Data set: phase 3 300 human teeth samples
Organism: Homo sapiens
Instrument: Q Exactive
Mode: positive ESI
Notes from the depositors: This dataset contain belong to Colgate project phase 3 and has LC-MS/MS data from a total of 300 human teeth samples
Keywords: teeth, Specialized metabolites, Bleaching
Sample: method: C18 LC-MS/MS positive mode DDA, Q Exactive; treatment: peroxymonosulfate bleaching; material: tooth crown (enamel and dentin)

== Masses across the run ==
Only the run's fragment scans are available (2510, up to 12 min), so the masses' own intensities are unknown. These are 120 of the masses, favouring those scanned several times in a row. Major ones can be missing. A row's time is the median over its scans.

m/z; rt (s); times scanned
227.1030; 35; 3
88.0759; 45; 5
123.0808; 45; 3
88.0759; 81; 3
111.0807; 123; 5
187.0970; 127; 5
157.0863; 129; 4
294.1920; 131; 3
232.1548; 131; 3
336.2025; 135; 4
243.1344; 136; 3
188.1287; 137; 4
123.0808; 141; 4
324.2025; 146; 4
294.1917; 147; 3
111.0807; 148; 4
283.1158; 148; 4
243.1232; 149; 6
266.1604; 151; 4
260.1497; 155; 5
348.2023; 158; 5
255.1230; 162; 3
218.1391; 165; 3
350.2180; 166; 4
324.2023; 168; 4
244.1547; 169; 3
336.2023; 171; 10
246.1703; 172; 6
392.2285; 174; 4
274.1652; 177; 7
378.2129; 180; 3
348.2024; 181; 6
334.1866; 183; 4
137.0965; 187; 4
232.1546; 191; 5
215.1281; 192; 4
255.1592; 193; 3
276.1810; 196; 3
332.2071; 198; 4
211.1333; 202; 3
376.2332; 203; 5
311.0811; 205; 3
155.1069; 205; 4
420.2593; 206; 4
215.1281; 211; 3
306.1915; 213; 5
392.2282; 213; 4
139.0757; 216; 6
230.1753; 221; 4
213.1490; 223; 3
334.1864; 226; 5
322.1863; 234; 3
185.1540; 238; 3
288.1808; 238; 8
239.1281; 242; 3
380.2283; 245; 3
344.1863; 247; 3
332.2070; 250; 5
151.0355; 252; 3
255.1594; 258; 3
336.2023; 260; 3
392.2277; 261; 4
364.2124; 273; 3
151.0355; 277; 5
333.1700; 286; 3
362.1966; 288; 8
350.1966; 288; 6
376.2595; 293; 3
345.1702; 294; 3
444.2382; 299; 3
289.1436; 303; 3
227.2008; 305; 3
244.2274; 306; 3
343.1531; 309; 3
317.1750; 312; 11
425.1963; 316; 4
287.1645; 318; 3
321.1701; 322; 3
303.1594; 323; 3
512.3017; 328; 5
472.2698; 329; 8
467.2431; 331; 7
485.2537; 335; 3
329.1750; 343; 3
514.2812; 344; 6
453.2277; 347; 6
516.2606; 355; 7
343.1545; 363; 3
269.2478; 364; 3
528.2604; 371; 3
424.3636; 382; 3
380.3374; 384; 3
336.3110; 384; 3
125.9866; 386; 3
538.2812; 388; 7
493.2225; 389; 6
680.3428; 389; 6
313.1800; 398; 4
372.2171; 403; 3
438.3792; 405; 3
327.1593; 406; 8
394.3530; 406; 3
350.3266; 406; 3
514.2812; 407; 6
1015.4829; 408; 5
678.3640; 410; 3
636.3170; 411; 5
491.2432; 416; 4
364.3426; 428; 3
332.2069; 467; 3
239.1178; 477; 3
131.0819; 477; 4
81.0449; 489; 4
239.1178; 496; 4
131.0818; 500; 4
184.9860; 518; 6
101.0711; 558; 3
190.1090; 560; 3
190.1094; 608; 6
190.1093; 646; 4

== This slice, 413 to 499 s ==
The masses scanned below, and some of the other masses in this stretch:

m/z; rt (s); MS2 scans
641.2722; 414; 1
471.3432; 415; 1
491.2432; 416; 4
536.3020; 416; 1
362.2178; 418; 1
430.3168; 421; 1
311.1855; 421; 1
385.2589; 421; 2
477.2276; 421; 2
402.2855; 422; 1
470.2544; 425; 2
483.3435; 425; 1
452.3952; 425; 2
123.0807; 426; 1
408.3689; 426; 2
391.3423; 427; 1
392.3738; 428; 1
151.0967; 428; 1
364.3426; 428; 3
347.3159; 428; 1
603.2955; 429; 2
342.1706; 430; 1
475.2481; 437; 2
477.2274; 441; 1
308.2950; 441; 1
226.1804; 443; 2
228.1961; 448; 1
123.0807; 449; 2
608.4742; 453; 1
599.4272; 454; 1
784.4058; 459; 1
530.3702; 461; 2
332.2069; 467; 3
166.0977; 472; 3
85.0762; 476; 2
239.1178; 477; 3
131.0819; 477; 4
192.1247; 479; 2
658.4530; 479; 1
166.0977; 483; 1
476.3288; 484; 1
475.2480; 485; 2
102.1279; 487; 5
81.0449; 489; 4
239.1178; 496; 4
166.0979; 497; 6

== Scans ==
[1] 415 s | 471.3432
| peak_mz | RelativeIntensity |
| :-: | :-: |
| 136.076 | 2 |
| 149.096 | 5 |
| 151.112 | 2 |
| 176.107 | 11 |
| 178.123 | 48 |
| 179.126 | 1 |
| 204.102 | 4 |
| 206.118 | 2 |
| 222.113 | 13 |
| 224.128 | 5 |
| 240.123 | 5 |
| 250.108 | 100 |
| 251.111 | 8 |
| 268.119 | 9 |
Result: Best ion formula, uncertain: C25H47N2O6+. Another ion of the same compound would help confirm this.
Assigned peaks:
- 250.108: C13H16NO4+
- 240.123: C12H18NO4+
- 222.113: C12H16NO3+
- 178.123: C11H16NO+
- 176.107: C11H14NO+
- 149.096: C10H13O+

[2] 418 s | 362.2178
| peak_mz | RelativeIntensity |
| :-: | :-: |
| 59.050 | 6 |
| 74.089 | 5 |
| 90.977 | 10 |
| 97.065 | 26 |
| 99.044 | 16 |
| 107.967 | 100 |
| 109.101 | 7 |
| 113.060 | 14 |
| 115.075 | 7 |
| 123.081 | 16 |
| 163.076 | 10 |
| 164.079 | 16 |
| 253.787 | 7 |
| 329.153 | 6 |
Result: Best ion formula, uncertain: C17H32NO7+. Much of the strong signal is not assigned to this ion.

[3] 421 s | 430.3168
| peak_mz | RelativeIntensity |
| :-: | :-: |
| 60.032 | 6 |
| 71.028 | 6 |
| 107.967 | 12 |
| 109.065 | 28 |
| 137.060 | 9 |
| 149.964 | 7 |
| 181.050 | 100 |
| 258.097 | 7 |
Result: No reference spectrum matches. No formula scored well. Fragments with one fitting formula: 137.060 C8H9O2+, 109.065 C7H9O+.

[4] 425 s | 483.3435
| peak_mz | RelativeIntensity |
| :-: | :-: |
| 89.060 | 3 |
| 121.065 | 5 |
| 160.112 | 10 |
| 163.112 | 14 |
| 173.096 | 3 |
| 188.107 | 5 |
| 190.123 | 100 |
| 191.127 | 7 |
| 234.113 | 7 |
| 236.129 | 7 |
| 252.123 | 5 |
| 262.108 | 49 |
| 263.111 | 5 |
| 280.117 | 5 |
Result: Best ion formula, uncertain: C26H47N2O6+. Another ion of the same compound would help confirm this.
Assigned peaks:
- 262.108: C14H16NO4+
- 252.123: C13H18NO4+
- 236.129: C13H18NO3+
- 234.113: C13H16NO3+
- 190.123: C12H16NO+
- 188.107: C12H14NO+
- 163.112: C11H15O+
- 160.112: C11H14N+
- 121.065: C8H9O+

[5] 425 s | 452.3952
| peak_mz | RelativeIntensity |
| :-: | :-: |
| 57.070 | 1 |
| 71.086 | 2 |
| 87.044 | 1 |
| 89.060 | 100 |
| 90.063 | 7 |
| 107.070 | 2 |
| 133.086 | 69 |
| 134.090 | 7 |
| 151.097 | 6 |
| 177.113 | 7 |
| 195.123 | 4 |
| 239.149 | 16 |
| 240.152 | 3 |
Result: Likely CCCCCCCCCCCCCCOCCOCCOCCOCCOCCO or a close isomer (C24H50O6, [M+NH4]+). Likely class: Organooxygen compounds.
Assigned peaks:
- 239.149: C10H23O6+
- 195.123: C8H19O5+
- 151.097: C6H15O4+

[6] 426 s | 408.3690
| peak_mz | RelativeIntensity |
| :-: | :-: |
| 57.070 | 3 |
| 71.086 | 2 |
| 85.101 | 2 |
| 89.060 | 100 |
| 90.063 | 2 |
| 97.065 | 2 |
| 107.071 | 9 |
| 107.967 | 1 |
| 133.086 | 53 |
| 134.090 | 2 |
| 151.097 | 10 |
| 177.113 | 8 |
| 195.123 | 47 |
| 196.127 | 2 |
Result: Tentatively 2-[2-[2-(2-tetradecoxyethoxy)ethoxy]ethoxy]ethanol, CCCCCCCCCCCCCCOCCOCCOCCOCCO or a related isomer (C22H46O5, [M+NH4]+). Likely class: Organooxygen compounds.
Assigned peaks:
- 195.123: C8H19O5+
- 151.097: C6H15O4+
- 107.071: C4H11O3+

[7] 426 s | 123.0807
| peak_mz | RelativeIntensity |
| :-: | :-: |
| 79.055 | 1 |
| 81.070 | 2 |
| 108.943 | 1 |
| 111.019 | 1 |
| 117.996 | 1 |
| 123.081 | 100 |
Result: Ion formula C8H11O+; adduct and structure open. May be an in-source fragment.

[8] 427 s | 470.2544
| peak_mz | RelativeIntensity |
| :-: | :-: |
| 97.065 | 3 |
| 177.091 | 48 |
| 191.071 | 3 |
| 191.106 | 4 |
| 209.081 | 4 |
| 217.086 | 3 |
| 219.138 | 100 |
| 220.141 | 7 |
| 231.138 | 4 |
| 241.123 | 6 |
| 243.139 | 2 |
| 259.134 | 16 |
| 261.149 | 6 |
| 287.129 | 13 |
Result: Ion C27H36NO6+, likely [M+NH4]+ of C27H32O6; structure open.
Assigned peaks:
- 287.129: C17H19O4+
- 261.149: C16H21O3+
- 259.134: C16H19O3+
- 241.123: C16H17O2+
- 219.138: C14H19O2+
- 191.106: C12H15O2+
- 177.091: C11H13O2+

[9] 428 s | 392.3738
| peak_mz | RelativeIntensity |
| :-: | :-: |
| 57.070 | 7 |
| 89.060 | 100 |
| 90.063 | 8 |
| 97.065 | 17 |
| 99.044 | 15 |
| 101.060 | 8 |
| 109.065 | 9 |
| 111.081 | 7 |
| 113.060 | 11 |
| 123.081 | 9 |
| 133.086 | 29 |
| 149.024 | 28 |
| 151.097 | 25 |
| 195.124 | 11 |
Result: Tentatively 2-[2-(2-hexadecoxyethoxy)ethoxy]ethanol, CCCCCCCCCCCCCCCCOCCOCCOCCO or a related isomer (C22H46O4, [M+NH4]+). A better scan would help confirm this.
Assigned peaks:
- 151.097: C6H15O4+
- 113.060: C6H9O2+
- 111.081: C7H11O+
- 109.065: C7H9O+
- 101.060: C5H9O2+
- 99.044: C5H7O2+
- 97.065: C6H9O+
- 57.070: C4H9+

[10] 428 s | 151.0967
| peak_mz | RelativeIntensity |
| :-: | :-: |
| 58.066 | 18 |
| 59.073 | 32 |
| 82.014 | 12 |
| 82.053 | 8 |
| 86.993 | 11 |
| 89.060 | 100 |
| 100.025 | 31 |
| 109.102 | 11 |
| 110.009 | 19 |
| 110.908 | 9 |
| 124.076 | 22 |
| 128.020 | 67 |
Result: Likely Triethylene glycol, OCCOCCOCCO (C6H14O4, [M+H]+). Much of the strong signal is not assigned to this ion.

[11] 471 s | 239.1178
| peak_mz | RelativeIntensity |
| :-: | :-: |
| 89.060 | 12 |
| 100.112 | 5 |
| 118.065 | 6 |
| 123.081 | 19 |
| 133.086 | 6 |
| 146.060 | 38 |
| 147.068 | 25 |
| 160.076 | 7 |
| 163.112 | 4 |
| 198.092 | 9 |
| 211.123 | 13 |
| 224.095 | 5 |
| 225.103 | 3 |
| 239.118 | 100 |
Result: Ion C15H15N2O+, likely [M+H]+ of C15H14N2O; structure open. A better scan would help confirm this.
Chance of each structure for C15H14N2O [M+H]+:
- 1-methyl-3-(pyridin-4-ylmethyl)-3H-indol-2-one, CN1C(=O)C(Cc2ccncc2)c2ccccc21, p=8%
- 1-methyl-3-(pyridin-3-ylmethyl)-3H-indol-2-one, CN1C(=O)C(Cc2cccnc2)c2ccccc21, p=3%
- not listed, p=89%
Assigned peaks:
- 239.118: C15H15N2O+ (precursor)
- 225.103: C14H13N2O+ loss of CH2
- 224.095: C14H12N2O+•
- 211.123: C14H15N2+ loss of CO
- 198.092: C13H12NO+ loss of C2H3N
- 160.076: C10H10NO+ loss of C5H5N
- 147.068: C9H9NO+•
- 146.060: C9H8NO+ loss of C6H7N
- 118.065: C8H8N+

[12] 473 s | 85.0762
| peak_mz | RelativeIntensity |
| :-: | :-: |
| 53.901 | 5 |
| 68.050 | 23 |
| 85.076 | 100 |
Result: Ion C4H9N2+, likely [M+H]+ of C4H8N2; structure open. A better scan would help confirm this.
Assigned peaks:
- 85.076: C4H9N2+ (precursor)
- 68.050: C4H6N+ loss of NH3

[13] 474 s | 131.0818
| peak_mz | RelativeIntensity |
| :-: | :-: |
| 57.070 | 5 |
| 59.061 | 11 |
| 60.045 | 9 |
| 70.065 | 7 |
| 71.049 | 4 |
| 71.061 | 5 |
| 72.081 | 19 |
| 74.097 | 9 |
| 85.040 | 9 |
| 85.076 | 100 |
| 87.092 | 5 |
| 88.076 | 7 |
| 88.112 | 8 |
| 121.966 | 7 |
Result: Ion C5H11N2O2+, likely [M+H]+ of C5H10N2O2; structure open. Likely class: Carboxylic acids and derivatives.
Chance of each structure for C5H10N2O2 [M+H]+:
- O=C(O)C1CCCNN1, p=20%
- 1-amino-l-proline, NN1CCCC1C(=O)O, p=6%
- piperazine-2-carboxylic acid, O=C(O)C1CNCCN1, p=5%
- not listed, p=69%
Assigned peaks:
- 88.076: C4H10NO+ loss of HNCO
- 87.092: C4H11N2+ loss of CO2
- 85.076: C4H9N2+ loss of CH2O2
- 85.040: C3H5N2O+ loss of C2H6O
- 72.081: C4H10N+ loss of CHNO2
- 71.061: C3H7N2+ loss of C2H4O2
- 70.065: C4H8N+ loss of CH3NO2
- 60.045: C2H6NO+ loss of C3H5NO
- 59.061: C2H7N2+ loss of C3H4O2
- 57.070: C4H9+ loss of CH2N2O2

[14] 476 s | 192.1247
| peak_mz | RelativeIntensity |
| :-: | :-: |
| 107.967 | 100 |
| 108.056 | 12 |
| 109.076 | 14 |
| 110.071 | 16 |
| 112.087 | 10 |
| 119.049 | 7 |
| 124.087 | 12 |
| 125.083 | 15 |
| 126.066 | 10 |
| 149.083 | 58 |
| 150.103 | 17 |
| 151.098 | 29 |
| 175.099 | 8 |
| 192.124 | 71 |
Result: Ion formula C9H14N5+; adduct and structure open.
Assigned peaks:
- 192.124: C9H14N5+ (precursor)
- 175.099: C9H11N4+ loss of NH3
- 151.098: C7H11N4+ loss of C2H3N
- 150.103: C8H12N3+ loss of CH2N2
- 149.083: C7H9N4+ loss of C2H5N
- 125.083: C5H9N4+ loss of C4H5N
- 124.087: C6H10N3+ loss of C3H4N2
- 112.087: C5H10N3+ loss of C4H4N2
- 110.071: C5H8N3+ loss of C4H6N2
- 109.076: C6H9N2+ loss of C3H5N3
- 108.056: C5H6N3+ loss of C4H8N2

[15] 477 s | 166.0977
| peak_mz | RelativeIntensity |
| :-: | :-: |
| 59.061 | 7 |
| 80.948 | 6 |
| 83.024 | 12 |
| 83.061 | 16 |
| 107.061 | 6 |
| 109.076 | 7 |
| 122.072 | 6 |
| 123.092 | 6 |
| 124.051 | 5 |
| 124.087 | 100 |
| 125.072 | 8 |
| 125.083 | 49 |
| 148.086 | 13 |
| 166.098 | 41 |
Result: Ion C8H12N3O+, likely [M+H]+ of C8H11N3O; structure open.
Chance of each structure for C8H11N3O [M+H]+:
- N-(2,5-dimethylpyrimidin-4-yl)acetamide, CC(=O)Nc1nc(C)ncc1C (in silico), p=9%
- CC(=O)Nc1cnc(C)nc1C (in silico), p=4%
- CC(=O)Nc1nc(C)cnc1C (in silico), p=4%
- not listed, p=83%
Assigned peaks:
- 166.098: C8H12N3O+ (precursor)
- 148.086: C8H10N3+ loss of H2O
- 125.072: C6H9N2O+ loss of C2H3N
- 124.087: C6H10N3+ loss of C2H2O
- 124.051: C5H6N3O+ loss of C3H6
- 122.072: C6H8N3+ loss of C2H4O
- 109.076: C6H9N2+ loss of C2H3NO
- 107.061: C6H7N2+ loss of C2H5NO
- 83.061: C4H7N2+ loss of C4H5NO
- 83.024: C3H3N2O+ loss of C5H9N
- 59.061: C2H7N2+

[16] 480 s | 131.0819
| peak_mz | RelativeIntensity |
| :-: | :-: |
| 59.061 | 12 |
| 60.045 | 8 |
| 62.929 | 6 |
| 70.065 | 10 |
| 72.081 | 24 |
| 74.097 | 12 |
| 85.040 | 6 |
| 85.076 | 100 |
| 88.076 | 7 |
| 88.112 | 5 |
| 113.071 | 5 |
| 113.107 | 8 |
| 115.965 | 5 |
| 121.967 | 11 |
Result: Ion C5H11N2O2+, likely [M+H]+ of C5H10N2O2; structure open. Likely class: Carboxylic acids and derivatives.
Chance of each structure for C5H10N2O2 [M+H]+:
- O=C(O)C1CCCNN1, p=20%
- 1-amino-l-proline, NN1CCCC1C(=O)O, p=6%
- piperazine-2-carboxylic acid, O=C(O)C1CNCCN1, p=5%
- not listed, p=69%
Assigned peaks:
- 113.071: C5H9N2O+ loss of H2O
- 88.076: C4H10NO+ loss of HNCO
- 85.076: C4H9N2+ loss of CH2O2
- 85.040: C3H5N2O+ loss of C2H6O
- 72.081: C4H10N+ loss of CHNO2
- 70.065: C4H8N+ loss of CH3NO2
- 60.045: C2H6NO+ loss of C3H5NO
- 59.061: C2H7N2+ loss of C3H4O2

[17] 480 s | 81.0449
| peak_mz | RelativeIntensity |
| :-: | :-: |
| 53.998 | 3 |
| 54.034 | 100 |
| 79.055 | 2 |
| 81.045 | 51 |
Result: Ion C4H5N2+, likely [M+H]+ of C4H4N2; structure open. A better scan would help confirm this.
Assigned peaks:
- 81.045: C4H5N2+ (precursor)
- 54.034: C3H4N+ loss of HCN

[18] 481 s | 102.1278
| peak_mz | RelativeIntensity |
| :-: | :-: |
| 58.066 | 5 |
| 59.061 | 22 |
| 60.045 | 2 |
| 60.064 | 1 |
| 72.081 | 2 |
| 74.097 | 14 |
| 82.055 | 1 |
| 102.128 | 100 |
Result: Ion formula C6H16N+; adduct and structure open.

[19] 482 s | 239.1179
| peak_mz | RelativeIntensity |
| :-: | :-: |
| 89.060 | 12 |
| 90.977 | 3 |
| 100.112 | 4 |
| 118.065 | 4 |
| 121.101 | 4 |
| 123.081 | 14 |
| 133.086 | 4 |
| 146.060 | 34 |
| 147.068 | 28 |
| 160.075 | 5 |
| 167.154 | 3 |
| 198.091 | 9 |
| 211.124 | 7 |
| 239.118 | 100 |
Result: Ion C15H15N2O+, likely [M+H]+ of C15H14N2O; structure open. A better scan would help confirm this.
Chance of each structure for C15H14N2O [M+H]+:
- 1-methyl-3-(pyridin-4-ylmethyl)-3H-indol-2-one, CN1C(=O)C(Cc2ccncc2)c2ccccc21, p=8%
- 1-methyl-3-(pyridin-3-ylmethyl)-3H-indol-2-one, CN1C(=O)C(Cc2cccnc2)c2ccccc21, p=3%
- not listed, p=89%
Assigned peaks:
- 239.118: C15H15N2O+ (precursor)
- 211.124: C14H15N2+ loss of CO
- 198.091: C13H12NO+ loss of C2H3N
- 160.075: C10H10NO+ loss of C5H5N
- 147.068: C9H9NO+•
- 146.060: C9H8NO+ loss of C6H7N
- 118.065: C8H8N+

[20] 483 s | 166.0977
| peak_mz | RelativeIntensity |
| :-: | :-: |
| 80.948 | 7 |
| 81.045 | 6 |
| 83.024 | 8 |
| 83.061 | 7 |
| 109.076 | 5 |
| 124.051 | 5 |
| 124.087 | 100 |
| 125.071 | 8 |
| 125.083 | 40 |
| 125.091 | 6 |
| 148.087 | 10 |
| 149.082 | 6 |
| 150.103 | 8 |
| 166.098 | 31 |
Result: Ion C8H12N3O+, likely [M+H]+ of C8H11N3O; structure open.
Chance of each structure for C8H11N3O [M+H]+:
- N-(2,5-dimethylpyrimidin-4-yl)acetamide, CC(=O)Nc1nc(C)ncc1C (in silico), p=9%
- CC(=O)Nc1cnc(C)nc1C (in silico), p=4%
- CC(=O)Nc1nc(C)cnc1C (in silico), p=4%
- not listed, p=83%
Assigned peaks:
- 166.098: C8H12N3O+ (precursor)
- 148.087: C8H10N3+ loss of H2O
- 125.071: C6H9N2O+ loss of C2H3N
- 124.087: C6H10N3+ loss of C2H2O
- 124.051: C5H6N3O+ loss of C3H6
- 109.076: C6H9N2+ loss of C2H3NO
- 83.061: C4H7N2+ loss of C4H5NO
- 83.024: C3H3N2O+ loss of C5H9N
- 81.045: C4H5N2+ loss of C4H7NO

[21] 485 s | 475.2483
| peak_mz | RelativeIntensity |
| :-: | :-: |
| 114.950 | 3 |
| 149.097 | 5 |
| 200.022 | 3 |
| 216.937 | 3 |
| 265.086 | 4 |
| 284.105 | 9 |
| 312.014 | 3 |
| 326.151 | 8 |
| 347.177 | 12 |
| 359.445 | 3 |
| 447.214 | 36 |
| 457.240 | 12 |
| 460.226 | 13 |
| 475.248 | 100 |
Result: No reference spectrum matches. No formula scored well. Precursor loses H2O to 457.240. Fragments with one fitting formula: 149.097 C10H13O+.

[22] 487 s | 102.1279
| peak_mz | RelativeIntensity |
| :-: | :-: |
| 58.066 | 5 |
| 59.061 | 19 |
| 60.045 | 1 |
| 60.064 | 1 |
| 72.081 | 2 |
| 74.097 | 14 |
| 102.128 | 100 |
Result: Ion formula C6H16N+; adduct and structure open. Likely class: Organonitrogen compounds.
Assigned peaks:
- 102.128: C6H16N+ (precursor)
- 74.097: C4H12N+ loss of C2H4
- 72.081: C4H10N+ loss of C2H6
- 58.066: C3H8N+ loss of C3H8

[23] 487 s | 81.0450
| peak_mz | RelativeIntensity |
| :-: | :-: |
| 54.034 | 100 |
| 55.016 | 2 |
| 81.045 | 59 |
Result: Ion C4H5N2+, likely [M+H]+ of C4H4N2; structure open. A better scan would help confirm this.
Chance of each structure for C4H4N2 [M+H]+:
- Pyrimidine, c1cncnc1, p=27%
- Pyrazine, c1cnccn1, p=22%
- Pyridazine, c1ccnnc1, p=10%
- not listed, p=41%
Assigned peaks:
- 81.045: C4H5N2+ (precursor)
- 54.034: C3H4N+ loss of HCN

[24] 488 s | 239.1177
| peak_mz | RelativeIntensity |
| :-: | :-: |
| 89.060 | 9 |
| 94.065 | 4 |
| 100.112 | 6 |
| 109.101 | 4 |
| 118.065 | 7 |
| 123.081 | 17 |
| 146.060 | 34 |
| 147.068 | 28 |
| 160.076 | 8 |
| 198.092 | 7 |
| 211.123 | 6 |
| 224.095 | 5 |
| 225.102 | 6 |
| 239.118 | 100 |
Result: Ion C15H15N2O+, likely [M+H]+ of C15H14N2O; structure open. A better scan would help confirm this.
Chance of each structure for C15H14N2O [M+H]+:
- 1-methyl-3-(pyridin-4-ylmethyl)-3H-indol-2-one, CN1C(=O)C(Cc2ccncc2)c2ccccc21, p=8%
- 1-methyl-3-(pyridin-3-ylmethyl)-3H-indol-2-one, CN1C(=O)C(Cc2cccnc2)c2ccccc21, p=3%
- not listed, p=89%
Assigned peaks:
- 239.118: C15H15N2O+ (precursor)
- 225.102: C14H13N2O+ loss of CH2
- 224.095: C14H12N2O+•
- 211.123: C14H15N2+ loss of CO
- 198.092: C13H12NO+ loss of C2H3N
- 160.076: C10H10NO+ loss of C5H5N
- 147.068: C9H9NO+•
- 146.060: C9H8NO+ loss of C6H7N
- 118.065: C8H8N+
- 94.065: C6H8N+

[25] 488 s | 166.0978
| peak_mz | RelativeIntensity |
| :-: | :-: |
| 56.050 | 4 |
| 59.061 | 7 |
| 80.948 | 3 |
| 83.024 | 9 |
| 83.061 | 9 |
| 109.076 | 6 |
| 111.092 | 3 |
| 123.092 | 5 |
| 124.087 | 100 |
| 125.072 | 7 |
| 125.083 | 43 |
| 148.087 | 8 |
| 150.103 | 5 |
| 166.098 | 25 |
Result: Ion C8H12N3O+, likely [M+H]+ of C8H11N3O; structure open.
Chance of each structure for C8H11N3O [M+H]+:
- N-(2,5-dimethylpyrimidin-4-yl)acetamide, CC(=O)Nc1nc(C)ncc1C (in silico), p=9%
- CC(=O)Nc1cnc(C)nc1C (in silico), p=4%
- CC(=O)Nc1nc(C)cnc1C (in silico), p=4%
- not listed, p=83%
Assigned peaks:
- 166.098: C8H12N3O+ (precursor)
- 148.087: C8H10N3+ loss of H2O
- 125.072: C6H9N2O+ loss of C2H3N
- 124.087: C6H10N3+ loss of C2H2O
- 109.076: C6H9N2+ loss of C2H3NO
- 83.061: C4H7N2+ loss of C4H5NO
- 83.024: C3H3N2O+ loss of C5H9N
- 59.061: C2H7N2+

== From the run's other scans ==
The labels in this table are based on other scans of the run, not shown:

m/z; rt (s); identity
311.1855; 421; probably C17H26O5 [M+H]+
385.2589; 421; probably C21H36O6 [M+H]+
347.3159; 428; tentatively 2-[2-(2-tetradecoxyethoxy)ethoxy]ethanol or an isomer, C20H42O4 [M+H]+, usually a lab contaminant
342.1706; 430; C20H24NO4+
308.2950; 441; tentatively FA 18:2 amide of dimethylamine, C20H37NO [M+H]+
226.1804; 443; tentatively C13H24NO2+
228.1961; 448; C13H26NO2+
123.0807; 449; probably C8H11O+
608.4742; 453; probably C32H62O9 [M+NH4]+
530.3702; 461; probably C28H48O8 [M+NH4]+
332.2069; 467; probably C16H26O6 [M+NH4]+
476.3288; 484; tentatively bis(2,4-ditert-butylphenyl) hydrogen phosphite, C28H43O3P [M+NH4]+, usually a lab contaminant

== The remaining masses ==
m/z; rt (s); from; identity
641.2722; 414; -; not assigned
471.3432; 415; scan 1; tentatively C25H47N2O6+
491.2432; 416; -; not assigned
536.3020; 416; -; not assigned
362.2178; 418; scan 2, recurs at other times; tentatively C17H32NO7+ (the spectrum may be mixed) (perhaps background, or a peak's tail)
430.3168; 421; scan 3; not assigned
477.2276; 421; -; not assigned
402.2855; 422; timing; probably [M+NH4]+ of the molecule that gives 385.2589 (C21H36O6)
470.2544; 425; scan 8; probably C27H32O6 [M+NH4]+
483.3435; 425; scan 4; tentatively C26H47N2O6+
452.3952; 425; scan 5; likely CCCCCCCCCCCCCCOCCOCCOCCOCCOCCO or an isomer, C24H50O6 [M+NH4]+, usually a lab contaminant
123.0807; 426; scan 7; probably C8H11O+
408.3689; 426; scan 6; tentatively 2-[2-[2-(2-tetradecoxyethoxy)ethoxy]ethoxy]ethanol or an isomer, C22H46O5 [M+NH4]+, usually a lab contaminant
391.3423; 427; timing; probably [M+H]+ of the molecule that gives 408.3689 (C22H46O5), usually a lab contaminant
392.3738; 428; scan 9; tentatively 2-[2-(2-hexadecoxyethoxy)ethoxy]ethanol or an isomer, C22H46O4 [M+NH4]+, usually a lab contaminant
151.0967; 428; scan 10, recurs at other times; likely Triethylene glycol, C6H14O4 [M+H]+ (the spectrum may be mixed), usually a lab contaminant (perhaps background, or a peak's tail)
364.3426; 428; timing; probably [M+NH4]+ of the molecule that gives 347.3159 (tentatively 2-[2-(2-tetradecoxyethoxy)ethoxy]ethanol or an isomer), usually a lab contaminant
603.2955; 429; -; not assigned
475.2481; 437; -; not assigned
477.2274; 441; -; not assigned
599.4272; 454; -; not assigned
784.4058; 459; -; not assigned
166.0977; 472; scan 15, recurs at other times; probably C8H11N3O [M+H]+ (perhaps background, or a peak's tail)
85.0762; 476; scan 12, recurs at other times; probably C4H8N2 [M+H]+ (perhaps background, or a peak's tail)
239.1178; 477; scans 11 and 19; probably C15H14N2O [M+H]+
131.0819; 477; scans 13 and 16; probably C5H10N2O2 [M+H]+
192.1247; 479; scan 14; C9H14N5+
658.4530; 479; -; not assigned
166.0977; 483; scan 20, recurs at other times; probably C8H11N3O [M+H]+ (perhaps background, or a peak's tail)
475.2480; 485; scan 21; not assigned
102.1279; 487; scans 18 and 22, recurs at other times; probably C6H16N+ (perhaps background, or a peak's tail)
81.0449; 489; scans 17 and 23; probably C4H4N2 [M+H]+
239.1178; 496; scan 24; probably C15H14N2O [M+H]+
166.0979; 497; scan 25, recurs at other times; probably C8H11N3O [M+H]+ (perhaps background, or a peak's tail)

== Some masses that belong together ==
- At 421 s, 2 masses probably come from one molecule, C21H36O6: 385.2589 [M+H]+ and 402.2855 [M+NH4]+.
- At 426 s, 2 masses probably come from one molecule, tentatively 2-[2-[2-(2-tetradecoxyethoxy)ethoxy]ethoxy]ethanol or an isomer (C22H46O5), usually a lab contaminant: 408.3689 [M+NH4]+ and 391.3423 [M+H]+.
- At 428 s, 2 masses probably come from one molecule, tentatively 2-[2-(2-tetradecoxyethoxy)ethoxy]ethanol or an isomer (C20H42O4), usually a lab contaminant: 347.3159 [M+H]+ and 364.3426 [M+NH4]+.